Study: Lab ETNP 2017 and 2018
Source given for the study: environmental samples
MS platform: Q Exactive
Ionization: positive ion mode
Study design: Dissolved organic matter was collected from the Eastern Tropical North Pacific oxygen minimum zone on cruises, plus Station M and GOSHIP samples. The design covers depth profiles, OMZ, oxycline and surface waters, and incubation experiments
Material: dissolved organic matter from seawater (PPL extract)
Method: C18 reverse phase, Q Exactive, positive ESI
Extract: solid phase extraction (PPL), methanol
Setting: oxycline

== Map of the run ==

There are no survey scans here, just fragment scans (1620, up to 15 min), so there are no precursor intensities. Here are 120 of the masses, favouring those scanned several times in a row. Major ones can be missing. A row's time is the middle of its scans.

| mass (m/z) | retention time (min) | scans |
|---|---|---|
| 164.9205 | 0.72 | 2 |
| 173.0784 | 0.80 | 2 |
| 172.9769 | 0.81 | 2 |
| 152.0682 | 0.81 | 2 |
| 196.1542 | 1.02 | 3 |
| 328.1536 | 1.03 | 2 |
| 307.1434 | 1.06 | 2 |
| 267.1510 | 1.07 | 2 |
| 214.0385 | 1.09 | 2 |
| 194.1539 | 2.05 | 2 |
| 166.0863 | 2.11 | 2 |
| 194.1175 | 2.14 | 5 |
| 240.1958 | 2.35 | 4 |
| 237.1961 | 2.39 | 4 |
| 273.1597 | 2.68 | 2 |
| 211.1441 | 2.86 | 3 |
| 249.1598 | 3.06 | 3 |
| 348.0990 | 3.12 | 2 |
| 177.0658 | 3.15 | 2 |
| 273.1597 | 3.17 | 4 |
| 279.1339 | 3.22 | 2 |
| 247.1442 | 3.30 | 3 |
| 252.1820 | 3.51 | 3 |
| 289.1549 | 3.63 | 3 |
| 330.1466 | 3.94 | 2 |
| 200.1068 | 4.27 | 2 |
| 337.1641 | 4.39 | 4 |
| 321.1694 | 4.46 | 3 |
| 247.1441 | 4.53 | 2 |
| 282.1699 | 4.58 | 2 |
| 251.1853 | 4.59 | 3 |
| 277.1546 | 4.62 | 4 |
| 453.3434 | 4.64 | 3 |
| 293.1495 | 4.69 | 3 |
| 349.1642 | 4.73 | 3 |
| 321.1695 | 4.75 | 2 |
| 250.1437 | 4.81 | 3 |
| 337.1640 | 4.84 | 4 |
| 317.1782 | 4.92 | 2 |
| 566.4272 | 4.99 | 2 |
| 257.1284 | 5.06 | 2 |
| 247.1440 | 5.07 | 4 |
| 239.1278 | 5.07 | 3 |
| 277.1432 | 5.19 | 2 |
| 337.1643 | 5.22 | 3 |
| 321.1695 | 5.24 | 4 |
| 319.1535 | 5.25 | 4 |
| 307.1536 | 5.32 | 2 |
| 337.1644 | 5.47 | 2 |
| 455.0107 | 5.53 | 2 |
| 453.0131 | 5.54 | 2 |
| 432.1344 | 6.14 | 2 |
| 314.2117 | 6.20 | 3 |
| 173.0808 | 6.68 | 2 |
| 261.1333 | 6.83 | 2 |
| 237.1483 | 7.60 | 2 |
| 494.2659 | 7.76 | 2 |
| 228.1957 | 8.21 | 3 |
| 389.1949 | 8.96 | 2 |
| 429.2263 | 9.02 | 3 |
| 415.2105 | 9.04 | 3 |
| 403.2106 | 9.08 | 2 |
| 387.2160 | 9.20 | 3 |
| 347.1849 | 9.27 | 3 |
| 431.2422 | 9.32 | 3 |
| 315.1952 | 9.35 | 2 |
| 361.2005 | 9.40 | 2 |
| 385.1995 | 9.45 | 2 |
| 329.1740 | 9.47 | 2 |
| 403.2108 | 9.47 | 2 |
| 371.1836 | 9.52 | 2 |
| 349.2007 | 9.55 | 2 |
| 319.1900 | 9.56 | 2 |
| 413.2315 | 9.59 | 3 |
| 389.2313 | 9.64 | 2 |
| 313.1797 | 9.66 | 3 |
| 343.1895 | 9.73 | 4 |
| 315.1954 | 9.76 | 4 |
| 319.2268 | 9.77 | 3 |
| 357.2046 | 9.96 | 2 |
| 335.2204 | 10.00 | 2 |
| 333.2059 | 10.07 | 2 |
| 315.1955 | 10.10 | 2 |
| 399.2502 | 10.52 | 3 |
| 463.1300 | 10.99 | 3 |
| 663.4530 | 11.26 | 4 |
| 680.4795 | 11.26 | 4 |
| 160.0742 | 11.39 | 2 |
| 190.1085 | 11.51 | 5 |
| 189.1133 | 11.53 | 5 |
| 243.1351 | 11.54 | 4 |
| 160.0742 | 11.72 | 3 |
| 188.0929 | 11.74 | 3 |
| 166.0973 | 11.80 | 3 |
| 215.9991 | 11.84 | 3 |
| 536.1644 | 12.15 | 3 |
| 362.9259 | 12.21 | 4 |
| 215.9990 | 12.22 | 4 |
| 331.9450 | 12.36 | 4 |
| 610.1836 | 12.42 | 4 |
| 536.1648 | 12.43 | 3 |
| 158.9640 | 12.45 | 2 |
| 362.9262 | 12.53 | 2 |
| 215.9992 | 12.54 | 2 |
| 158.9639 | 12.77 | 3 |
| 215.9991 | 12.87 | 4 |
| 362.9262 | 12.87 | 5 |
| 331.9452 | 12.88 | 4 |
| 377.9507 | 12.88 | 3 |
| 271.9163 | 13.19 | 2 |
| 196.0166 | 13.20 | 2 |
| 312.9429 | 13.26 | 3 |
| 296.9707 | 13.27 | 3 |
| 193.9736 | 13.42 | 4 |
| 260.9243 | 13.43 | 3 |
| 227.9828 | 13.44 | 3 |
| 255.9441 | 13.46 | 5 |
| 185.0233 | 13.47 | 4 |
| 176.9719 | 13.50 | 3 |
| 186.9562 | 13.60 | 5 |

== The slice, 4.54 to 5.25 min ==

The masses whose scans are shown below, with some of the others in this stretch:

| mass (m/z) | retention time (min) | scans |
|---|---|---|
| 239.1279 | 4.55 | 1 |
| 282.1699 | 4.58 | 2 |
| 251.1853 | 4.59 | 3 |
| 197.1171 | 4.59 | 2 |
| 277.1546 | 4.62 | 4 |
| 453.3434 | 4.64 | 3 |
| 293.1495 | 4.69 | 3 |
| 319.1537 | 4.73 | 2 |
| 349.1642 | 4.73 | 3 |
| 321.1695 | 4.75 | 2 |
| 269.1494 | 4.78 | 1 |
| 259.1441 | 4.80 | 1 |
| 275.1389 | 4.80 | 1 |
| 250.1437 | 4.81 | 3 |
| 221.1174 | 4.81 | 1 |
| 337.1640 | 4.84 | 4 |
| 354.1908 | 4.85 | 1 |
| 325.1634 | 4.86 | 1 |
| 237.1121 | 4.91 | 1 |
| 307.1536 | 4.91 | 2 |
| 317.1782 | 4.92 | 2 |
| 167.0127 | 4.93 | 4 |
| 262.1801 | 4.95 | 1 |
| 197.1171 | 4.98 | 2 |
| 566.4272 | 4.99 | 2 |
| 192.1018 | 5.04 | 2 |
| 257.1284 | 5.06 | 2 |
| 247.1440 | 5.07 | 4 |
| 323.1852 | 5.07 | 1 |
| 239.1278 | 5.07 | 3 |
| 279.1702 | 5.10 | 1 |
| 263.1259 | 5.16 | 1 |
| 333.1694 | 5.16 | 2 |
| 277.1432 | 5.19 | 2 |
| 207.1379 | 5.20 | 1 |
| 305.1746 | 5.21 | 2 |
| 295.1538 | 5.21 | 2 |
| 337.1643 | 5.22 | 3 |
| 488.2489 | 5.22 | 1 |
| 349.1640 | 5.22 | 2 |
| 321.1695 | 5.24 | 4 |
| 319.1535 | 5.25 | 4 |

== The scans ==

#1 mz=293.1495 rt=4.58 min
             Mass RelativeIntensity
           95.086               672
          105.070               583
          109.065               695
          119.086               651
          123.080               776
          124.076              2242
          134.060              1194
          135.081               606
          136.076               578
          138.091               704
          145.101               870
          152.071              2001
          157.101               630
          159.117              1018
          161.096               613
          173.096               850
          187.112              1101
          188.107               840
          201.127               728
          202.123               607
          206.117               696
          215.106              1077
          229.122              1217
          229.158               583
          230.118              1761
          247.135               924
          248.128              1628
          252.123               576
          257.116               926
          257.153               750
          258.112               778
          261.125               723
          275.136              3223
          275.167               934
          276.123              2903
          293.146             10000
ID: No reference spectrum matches. No confident formula. Neutral losses: NH3 to 276.123, H2O + NH3 to 258.112, CH3NO to 248.128. By mass alone: 159.117 C12H15+, 157.101 C12H13+, 152.071 C8H10NO2+, 145.101 C11H13+, 138.091 C8H12NO+, 136.076 C8H10NO+, 135.081 C9H11O+, 124.076 C7H10NO+, 123.080 C8H11O+, 119.086 C9H11+, 109.065 C7H9O+, 105.070 C8H9+, 95.086 C7H11+.

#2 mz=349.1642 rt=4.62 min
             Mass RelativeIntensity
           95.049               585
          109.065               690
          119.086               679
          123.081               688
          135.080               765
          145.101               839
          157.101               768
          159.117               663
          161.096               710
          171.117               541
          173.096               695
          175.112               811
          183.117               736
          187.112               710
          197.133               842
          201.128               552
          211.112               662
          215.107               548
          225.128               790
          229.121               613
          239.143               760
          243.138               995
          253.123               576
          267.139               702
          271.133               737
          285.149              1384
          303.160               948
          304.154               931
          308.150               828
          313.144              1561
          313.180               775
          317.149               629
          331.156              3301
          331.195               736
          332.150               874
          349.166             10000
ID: Ion C19H25O6+, likely [M+H]+ of C19H24O6; structure open. Confidence 0.94.
Fragment ions:
349.166 precursor
313.144 C19H21O4+ loss of 2 H2O
303.160 C18H23O4+ loss of CH2O2
285.149 C18H21O3+ loss of CH2O2 + H2O
271.133 C17H19O3+ loss of C2H6O3
267.139 C18H19O2+
253.123 C17H17O2+
243.138 C16H19O2+
239.143 C17H19O+
229.121 C15H17O2+
225.128 C16H17O+
215.107 C14H15O2+
211.112 C15H15O+
201.128 C14H17O+
197.133 C15H17+
187.112 C13H15O+
183.117 C14H15+
175.112 C12H15O+
173.096 C12H13O+
171.117 C13H15+
161.096 C11H13O+
159.117 C12H15+
157.101 C12H13+
145.101 C11H13+
135.080 C9H11O+
123.081 C8H11O+
119.086 C9H11+
109.065 C7H9O+
95.049 C6H7O+

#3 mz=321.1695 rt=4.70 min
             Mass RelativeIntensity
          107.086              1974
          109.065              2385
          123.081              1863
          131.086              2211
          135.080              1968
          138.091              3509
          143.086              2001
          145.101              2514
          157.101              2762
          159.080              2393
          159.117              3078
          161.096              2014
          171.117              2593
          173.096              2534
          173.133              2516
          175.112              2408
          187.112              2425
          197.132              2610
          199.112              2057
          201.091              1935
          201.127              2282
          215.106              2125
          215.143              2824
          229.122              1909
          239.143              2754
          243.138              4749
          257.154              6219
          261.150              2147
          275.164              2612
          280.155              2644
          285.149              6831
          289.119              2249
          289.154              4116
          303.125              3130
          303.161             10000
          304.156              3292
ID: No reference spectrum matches. No confident formula. Neutral losses: 2 H2O to 285.149, CH2O2 to 275.164, CH2O2 + H2O to 257.154, C6H10O5 to 159.117. By mass alone: 173.133 C13H17+, 171.117 C13H15+, 159.117 C12H15+, 157.101 C12H13+, 145.101 C11H13+, 143.086 C11H11+, 138.091 C8H12NO+, 135.080 C9H11O+, 131.086 C10H11+, 123.081 C8H11O+, 109.065 C7H9O+, 107.086 C8H11+.

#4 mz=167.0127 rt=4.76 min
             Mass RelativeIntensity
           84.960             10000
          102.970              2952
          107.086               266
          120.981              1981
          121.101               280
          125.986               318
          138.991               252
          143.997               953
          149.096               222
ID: Reads as inorganic or metal-containing ion. Confidence 0.80.

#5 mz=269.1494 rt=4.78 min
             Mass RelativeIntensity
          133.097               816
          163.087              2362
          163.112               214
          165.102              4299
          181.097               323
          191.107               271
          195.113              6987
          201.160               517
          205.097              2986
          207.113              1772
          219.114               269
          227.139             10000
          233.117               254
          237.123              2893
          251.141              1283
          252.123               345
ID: Ion C13H21N2O4+, likely [M+H]+ of C13H20N2O4; structure open. Confidence 0.92.
Fragment ions:
237.123 C12H17N2O3+ loss of CH4O
227.139 C11H19N2O3+ loss of C2H2O
207.113 C11H15N2O2+ loss of C2H6O2
205.097 C11H13N2O2+
195.113 C10H15N2O2+ loss of C3H6O2
165.102 C9H13N2O+
163.087 C9H11N2O+
133.097 C5H13N2O2+

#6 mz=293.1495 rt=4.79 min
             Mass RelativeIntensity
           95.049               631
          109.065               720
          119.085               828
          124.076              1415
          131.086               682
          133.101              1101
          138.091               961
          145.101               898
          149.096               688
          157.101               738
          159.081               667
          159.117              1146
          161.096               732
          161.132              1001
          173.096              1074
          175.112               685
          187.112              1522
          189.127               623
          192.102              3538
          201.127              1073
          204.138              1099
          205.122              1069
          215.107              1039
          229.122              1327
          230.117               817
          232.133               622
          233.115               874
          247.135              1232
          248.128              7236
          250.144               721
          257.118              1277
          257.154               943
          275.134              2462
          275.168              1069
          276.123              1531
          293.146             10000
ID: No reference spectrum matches. No confident formula. Neutral losses: NH3 to 276.123, CH3NO to 248.128. By mass alone: 161.132 C12H17+, 159.117 C12H15+, 157.101 C12H13+, 149.096 C10H13O+, 145.101 C11H13+, 138.091 C8H12NO+, 133.101 C10H13+, 131.086 C10H11+, 124.076 C7H10NO+, 119.085 C9H11+, 109.065 C7H9O+, 95.049 C6H7O+.

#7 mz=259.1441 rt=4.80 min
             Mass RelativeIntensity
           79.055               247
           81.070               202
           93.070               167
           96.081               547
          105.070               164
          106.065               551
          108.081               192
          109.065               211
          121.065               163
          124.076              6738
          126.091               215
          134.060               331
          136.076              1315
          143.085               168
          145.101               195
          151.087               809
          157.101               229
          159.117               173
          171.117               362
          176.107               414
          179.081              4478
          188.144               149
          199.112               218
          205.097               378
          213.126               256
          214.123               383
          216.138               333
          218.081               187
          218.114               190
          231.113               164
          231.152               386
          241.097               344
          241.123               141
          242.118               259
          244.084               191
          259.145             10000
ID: Composition C15H19N2O2+; not identified further. Confidence 0.99.
Fragment ions:
259.145 precursor
216.138 C14H18NO+ loss of HNCO
214.123 C14H16NO+ loss of CH3NO
205.097 C11H13N2O2+ loss of C4H6
179.081 C9H11N2O2+ loss of C6H8
176.107 C11H14NO+ loss of C4H5NO
171.117 C13H15+ loss of C2H4N2O2
151.087 C8H11N2O+
136.076 C8H10NO+
134.060 C8H8NO+
124.076 C7H10NO+
106.065 C7H8N+
96.081 C6H10N+

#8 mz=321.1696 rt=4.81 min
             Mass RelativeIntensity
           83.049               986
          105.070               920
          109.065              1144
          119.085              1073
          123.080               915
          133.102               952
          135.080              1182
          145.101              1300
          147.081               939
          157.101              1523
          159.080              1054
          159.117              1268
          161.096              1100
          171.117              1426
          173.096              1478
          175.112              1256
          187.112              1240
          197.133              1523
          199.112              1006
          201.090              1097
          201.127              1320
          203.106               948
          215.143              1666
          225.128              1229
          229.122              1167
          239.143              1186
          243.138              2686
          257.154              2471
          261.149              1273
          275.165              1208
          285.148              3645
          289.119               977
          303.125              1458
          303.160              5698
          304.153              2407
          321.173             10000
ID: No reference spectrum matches. No confident formula. Neutral losses: 2 H2O to 285.148, C2H4O2 to 261.149, CH2O2 + H2O to 257.154, C6H10O5 to 159.117. By mass alone: 171.117 C13H15+, 159.117 C12H15+, 157.101 C12H13+, 145.101 C11H13+, 135.080 C9H11O+, 133.102 C10H13+, 123.080 C8H11O+, 119.085 C9H11+, 109.065 C7H9O+, 105.070 C8H9+, 83.049 C5H7O+.

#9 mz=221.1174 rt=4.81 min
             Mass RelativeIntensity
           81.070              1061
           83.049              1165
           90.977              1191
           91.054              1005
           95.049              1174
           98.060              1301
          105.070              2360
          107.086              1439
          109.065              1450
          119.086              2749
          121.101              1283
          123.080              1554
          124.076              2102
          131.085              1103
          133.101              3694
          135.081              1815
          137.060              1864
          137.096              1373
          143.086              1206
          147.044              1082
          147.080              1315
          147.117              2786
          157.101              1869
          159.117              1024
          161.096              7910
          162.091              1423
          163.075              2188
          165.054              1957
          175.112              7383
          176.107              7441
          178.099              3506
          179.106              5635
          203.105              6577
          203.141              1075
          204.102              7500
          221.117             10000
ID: Ion C13H17O3+, likely [M+H]+ of C13H16O3; structure open. Confidence 0.72.
Fragment ions:
221.117 precursor
179.106 C11H15O2+ loss of C2H2O
178.099 C11H14O2+•
175.112 C12H15O+ loss of CH2O2
165.054 C9H9O3+ loss of C4H8
163.075 C10H11O2+ loss of C3H6O
161.096 C11H13O+ loss of C2H4O2
159.117 C12H15+ loss of CH2O3
157.101 C12H13+ loss of CH2O2 + H2O
147.117 C11H15+ loss of C2H2O3
147.080 C10H11O+ loss of C3H6O2
147.044 C9H7O2+ loss of C4H10O
143.086 C11H11+ loss of C2H6O3
137.096 C9H13O+ loss of C4H4O2
137.060 C8H9O2+ loss of C5H8O
135.081 C9H11O+ loss of C4H6O2
133.101 C10H13+ loss of C3H4O3
131.085 C10H11+ loss of C3H6O3
123.080 C8H11O+ loss of C5H6O2
121.101 C9H13+
119.086 C9H11+
109.065 C7H9O+
107.086 C8H11+
105.070 C8H9+
95.049 C6H7O+
91.054 C7H7+
83.049 C5H7O+
81.070 C6H9+

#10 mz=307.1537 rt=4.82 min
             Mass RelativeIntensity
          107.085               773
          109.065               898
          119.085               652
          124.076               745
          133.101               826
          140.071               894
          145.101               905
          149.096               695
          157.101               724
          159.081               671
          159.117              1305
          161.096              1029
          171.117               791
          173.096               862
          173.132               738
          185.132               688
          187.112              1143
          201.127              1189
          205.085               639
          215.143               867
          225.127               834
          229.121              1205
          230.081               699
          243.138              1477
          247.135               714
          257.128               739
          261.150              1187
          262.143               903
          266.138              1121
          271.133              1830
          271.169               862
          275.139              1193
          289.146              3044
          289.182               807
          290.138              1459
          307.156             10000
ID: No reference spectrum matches. No confident formula. Neutral losses: 2 H2O to 271.133, CH2O2 + H2O to 243.138, C6H10O4 to 161.096, C6H10O5 to 145.101. By mass alone: 173.132 C13H17+, 171.117 C13H15+, 159.117 C12H15+, 157.101 C12H13+, 149.096 C10H13O+, 145.101 C11H13+, 140.071 C7H10NO2+, 133.101 C10H13+, 124.076 C7H10NO+, 119.085 C9H11+, 109.065 C7H9O+, 107.085 C8H11+.

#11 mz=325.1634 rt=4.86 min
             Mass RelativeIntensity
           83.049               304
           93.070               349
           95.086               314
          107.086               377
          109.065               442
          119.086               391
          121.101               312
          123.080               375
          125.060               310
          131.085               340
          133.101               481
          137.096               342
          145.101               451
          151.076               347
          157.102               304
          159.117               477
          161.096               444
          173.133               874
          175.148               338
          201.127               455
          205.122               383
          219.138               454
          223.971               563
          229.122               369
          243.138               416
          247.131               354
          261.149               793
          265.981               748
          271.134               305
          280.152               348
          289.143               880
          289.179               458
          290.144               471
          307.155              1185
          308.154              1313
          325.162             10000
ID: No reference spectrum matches. No confident formula. Neutral losses: 2 H2O to 289.143, CH2O2 + H2O to 261.149, C6H12O6 to 145.101. By mass alone: 173.133 C13H17+, 159.117 C12H15+, 157.102 C12H13+, 151.076 C9H11O2+, 145.101 C11H13+, 137.096 C9H13O+, 133.101 C10H13+, 131.085 C10H11+, 125.060 C7H9O2+, 123.080 C8H11O+, 121.101 C9H13+, 119.086 C9H11+, 109.065 C7H9O+, 107.086 C8H11+, 95.086 C7H11+, 93.070 C7H9+, 83.049 C5H7O+.

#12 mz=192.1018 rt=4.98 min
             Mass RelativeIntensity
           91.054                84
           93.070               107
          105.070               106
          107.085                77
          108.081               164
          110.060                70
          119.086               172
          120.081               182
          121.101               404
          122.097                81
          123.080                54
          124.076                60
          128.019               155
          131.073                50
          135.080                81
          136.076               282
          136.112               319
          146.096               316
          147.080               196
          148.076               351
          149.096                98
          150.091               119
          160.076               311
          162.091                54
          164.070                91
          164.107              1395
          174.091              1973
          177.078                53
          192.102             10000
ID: Composition C11H14NO2+; not identified further. Confidence 0.99.
Fragment ions:
192.102 precursor
174.091 C11H12NO+ loss of H2O
164.107 C10H14NO+ loss of CO
164.070 C9H10NO2+ loss of C2H4
160.076 C10H10NO+ loss of CH4O
150.091 C9H12NO+ loss of C2H2O
149.096 C10H13O+ loss of HNCO
148.076 C9H10NO+ loss of C2H4O
147.080 C10H11O+ loss of CH3NO
146.096 C10H12N+ loss of CH2O2
136.112 C9H14N+ loss of C2O2
136.076 C8H10NO+ loss of C3H4O
135.080 C9H11O+ loss of C2H3NO
122.097 C8H12N+ loss of C3H2O2
121.101 C9H13+ loss of C2HNO2
120.081 C8H10N+ loss of C3H4O2
119.086 C9H11+ loss of C2H3NO2
108.081 C7H10N+ loss of C4H4O2
105.070 C8H9+ loss of C3H5NO2
93.070 C7H9+ loss of C4H5NO2
91.054 C7H7+

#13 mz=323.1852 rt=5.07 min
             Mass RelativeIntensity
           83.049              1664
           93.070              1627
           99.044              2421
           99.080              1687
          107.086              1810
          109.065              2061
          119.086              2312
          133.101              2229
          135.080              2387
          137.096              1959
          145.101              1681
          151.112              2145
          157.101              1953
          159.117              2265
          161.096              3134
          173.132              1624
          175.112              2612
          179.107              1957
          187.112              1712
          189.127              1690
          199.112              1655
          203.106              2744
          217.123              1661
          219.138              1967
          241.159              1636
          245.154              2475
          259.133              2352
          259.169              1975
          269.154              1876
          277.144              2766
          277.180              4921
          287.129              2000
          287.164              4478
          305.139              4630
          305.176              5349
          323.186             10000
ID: Ion C18H27O5+, likely [M+H]+ of C18H26O5; structure open. Confidence 0.83.
Ranked candidates for C18H26O5 [M+H]+:
CC=CCC1C(=O)OC2OC3(C)CCC4C(C)CCC1C24OO3, p=17%
C=C1COC2OC3OC4(C)CCC5C(C)CCC(C12C)C35OO4, p=10%
other, p=73%
Fragment ions:
323.186 precursor
305.176 C18H25O4+ loss of H2O
287.164 C18H23O3+ loss of 2 H2O
277.180 C17H25O3+ loss of CH2O2
277.144 C16H21O4+ loss of C2H6O
269.154 C18H21O2+ loss of 3 H2O
259.169 C17H23O2+ loss of CH2O2 + H2O
259.133 C16H19O3+
245.154 C16H21O2+ loss of C2H6O3
241.159 C17H21O+
219.138 C14H19O2+
217.123 C14H17O2+
203.106 C13H15O2+
189.127 C13H17O+
187.112 C13H15O+
179.107 C11H15O2+
175.112 C12H15O+
173.132 C13H17+
161.096 C11H13O+
159.117 C12H15+
157.101 C12H13+
151.112 C10H15O+
145.101 C11H13+
137.096 C9H13O+
135.080 C9H11O+
133.101 C10H13+
119.086 C9H11+
109.065 C7H9O+
107.086 C8H11+
99.080 C6H11O+
99.044 C5H7O2+
93.070 C7H9+
83.049 C5H7O+

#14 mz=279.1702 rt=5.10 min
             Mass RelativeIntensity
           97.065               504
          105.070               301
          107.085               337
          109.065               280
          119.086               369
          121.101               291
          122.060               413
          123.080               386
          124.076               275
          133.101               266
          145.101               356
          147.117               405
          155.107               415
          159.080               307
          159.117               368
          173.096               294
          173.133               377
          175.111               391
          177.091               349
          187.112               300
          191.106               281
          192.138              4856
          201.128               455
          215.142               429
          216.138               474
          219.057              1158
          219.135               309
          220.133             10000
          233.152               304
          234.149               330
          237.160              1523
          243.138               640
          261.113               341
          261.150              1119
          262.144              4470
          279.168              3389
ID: Composition C15H23N2O3+; not identified further. Confidence 0.98.
Fragment ions:
279.168 precursor
262.144 C15H20NO3+ loss of NH3
237.160 C13H21N2O2+ loss of C2H2O
220.133 C13H18NO2+ loss of C2H5NO
216.138 C14H18NO+ loss of CH5NO2
201.128 C14H17O+ loss of CH6N2O2
192.138 C12H18NO+ loss of C3H5NO2
155.107 C9H15O2+
147.117 C11H15+
122.060 C7H8NO+
97.065 C6H9O+

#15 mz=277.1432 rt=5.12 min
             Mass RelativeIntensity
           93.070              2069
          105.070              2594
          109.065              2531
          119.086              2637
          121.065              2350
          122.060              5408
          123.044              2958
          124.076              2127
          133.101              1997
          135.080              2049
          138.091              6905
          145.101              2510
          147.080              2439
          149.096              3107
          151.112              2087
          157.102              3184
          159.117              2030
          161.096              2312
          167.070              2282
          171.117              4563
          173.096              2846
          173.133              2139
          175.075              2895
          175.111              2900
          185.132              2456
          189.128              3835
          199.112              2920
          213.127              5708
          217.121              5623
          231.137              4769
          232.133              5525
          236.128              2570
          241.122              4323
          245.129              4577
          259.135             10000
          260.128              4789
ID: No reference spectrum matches. No confident formula. Neutral losses: 2 H2O to 241.122, C2H4O2 to 217.121, CH2O2 + H2O to 213.127, C5H8O4 to 145.101. By mass alone: 173.133 C13H17+, 171.117 C13H15+, 167.070 C9H11O3+, 159.117 C12H15+, 157.102 C12H13+, 151.112 C10H15O+, 149.096 C10H13O+, 145.101 C11H13+, 138.091 C8H12NO+, 135.080 C9H11O+, 133.101 C10H13+, 124.076 C7H10NO+, 123.044 C7H7O2+, 121.065 C8H9O+, 119.086 C9H11+, 109.065 C7H9O+, 105.070 C8H9+, 93.070 C7H9+.

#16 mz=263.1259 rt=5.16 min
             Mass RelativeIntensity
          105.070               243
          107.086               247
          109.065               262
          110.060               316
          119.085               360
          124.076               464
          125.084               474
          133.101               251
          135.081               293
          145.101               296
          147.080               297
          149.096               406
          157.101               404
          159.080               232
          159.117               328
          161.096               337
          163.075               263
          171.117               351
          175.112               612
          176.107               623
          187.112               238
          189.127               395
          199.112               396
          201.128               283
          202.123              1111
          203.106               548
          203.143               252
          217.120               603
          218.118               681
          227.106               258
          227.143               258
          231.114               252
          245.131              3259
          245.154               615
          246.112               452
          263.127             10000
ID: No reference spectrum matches. No confident formula. Neutral losses: CH2O2 to 217.120, C2H4O2 to 203.106. By mass alone: 159.117 C12H15+, 157.101 C12H13+, 149.096 C10H13O+, 145.101 C11H13+, 135.081 C9H11O+, 133.101 C10H13+, 124.076 C7H10NO+, 119.085 C9H11+, 110.060 C6H8NO+, 109.065 C7H9O+, 107.086 C8H11+, 105.070 C8H9+.

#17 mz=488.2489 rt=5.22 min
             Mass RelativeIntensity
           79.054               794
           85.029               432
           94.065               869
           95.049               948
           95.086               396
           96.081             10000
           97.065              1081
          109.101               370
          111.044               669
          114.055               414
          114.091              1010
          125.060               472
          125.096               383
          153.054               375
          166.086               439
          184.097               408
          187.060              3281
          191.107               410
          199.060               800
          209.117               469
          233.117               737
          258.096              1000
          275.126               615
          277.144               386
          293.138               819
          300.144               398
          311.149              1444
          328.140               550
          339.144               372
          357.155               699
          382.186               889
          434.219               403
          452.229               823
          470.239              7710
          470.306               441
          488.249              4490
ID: Composition C23H38NO10+; not identified further. Confidence 0.98.
Fragment ions:
488.249 precursor
470.239 C23H36NO9+ loss of H2O
452.229 C23H34NO8+ loss of 2 H2O
434.219 C23H32NO7+ loss of 3 H2O
382.186 C19H28NO7+
357.155 C17H25O8+
328.140 C15H22NO7+
311.149 C16H23O6+
293.138 C16H21O5+
258.096 C11H16NO6+
233.117 C14H17O3+
209.117 C12H17O3+
199.060 C9H11O5+
191.107 C12H15O2+
187.060 C8H11O5+
184.097 C9H14NO3+
166.086 C9H12NO2+
125.060 C7H9O2+
114.091 C6H12NO+
114.055 C5H8NO2+
111.044 C6H7O2+
97.065 C6H9O+
96.081 C6H10N+
95.049 C6H7O+
94.065 C6H8N+
85.029 C4H5O2+
79.054 C6H7+

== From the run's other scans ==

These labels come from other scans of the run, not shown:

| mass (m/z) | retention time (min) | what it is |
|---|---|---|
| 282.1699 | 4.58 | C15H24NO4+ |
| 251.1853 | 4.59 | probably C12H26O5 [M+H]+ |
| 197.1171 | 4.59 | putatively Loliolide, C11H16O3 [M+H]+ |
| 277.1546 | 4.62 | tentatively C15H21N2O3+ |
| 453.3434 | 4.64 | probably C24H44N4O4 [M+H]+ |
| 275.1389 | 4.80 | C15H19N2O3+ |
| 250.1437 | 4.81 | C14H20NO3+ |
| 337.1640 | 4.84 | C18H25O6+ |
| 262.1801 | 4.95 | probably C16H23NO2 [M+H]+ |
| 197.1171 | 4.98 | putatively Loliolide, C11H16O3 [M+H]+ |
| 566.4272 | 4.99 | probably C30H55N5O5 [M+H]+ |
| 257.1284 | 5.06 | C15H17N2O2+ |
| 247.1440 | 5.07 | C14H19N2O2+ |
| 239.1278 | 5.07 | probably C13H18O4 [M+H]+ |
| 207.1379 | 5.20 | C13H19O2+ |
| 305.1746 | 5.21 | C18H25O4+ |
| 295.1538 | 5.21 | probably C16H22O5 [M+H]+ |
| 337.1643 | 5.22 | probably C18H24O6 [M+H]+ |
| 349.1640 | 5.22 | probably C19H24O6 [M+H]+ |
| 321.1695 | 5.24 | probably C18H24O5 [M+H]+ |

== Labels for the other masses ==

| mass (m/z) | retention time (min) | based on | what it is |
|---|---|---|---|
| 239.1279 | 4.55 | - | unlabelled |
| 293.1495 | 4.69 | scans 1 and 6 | unlabelled |
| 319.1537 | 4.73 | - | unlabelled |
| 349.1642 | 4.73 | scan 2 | probably C19H24O6 [M+H]+ |
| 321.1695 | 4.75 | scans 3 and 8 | unlabelled |
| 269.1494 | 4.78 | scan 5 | probably C13H20N2O4 [M+H]+ |
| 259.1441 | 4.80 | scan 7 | C15H19N2O2+ |
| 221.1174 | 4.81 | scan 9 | probably C13H16O3 [M+H]+ |
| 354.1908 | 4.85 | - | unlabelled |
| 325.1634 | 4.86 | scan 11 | unlabelled |
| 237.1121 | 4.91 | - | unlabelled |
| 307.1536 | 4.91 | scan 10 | unlabelled |
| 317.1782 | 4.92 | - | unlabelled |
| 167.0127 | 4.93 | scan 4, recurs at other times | probably an inorganic or metal-containing ion (perhaps background, or a peak's tail) |
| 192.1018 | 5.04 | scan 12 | C11H14NO2+ |
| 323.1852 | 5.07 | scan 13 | probably C18H26O5 [M+H]+ |
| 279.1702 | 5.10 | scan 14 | C15H23N2O3+ |
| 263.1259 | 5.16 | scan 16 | unlabelled |
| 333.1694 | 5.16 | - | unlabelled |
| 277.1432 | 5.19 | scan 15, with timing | probably [M+H-H2O]+ of the molecule that gives 295.1538 (C16H22O5) |
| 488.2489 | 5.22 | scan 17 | C23H38NO10+ |
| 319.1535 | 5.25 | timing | probably [M+H-H2O]+ of the molecule that gives 337.1643 (C18H24O6) |

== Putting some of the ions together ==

- At 5.21 min, 2 masses probably come from one molecule, C16H22O5: 295.1538 [M+H]+ and 277.1432 [M+H-H2O]+.
- At 5.22 min, 2 masses probably come from one molecule, C18H24O6: 337.1643 [M+H]+ and 319.1535 [M+H-H2O]+.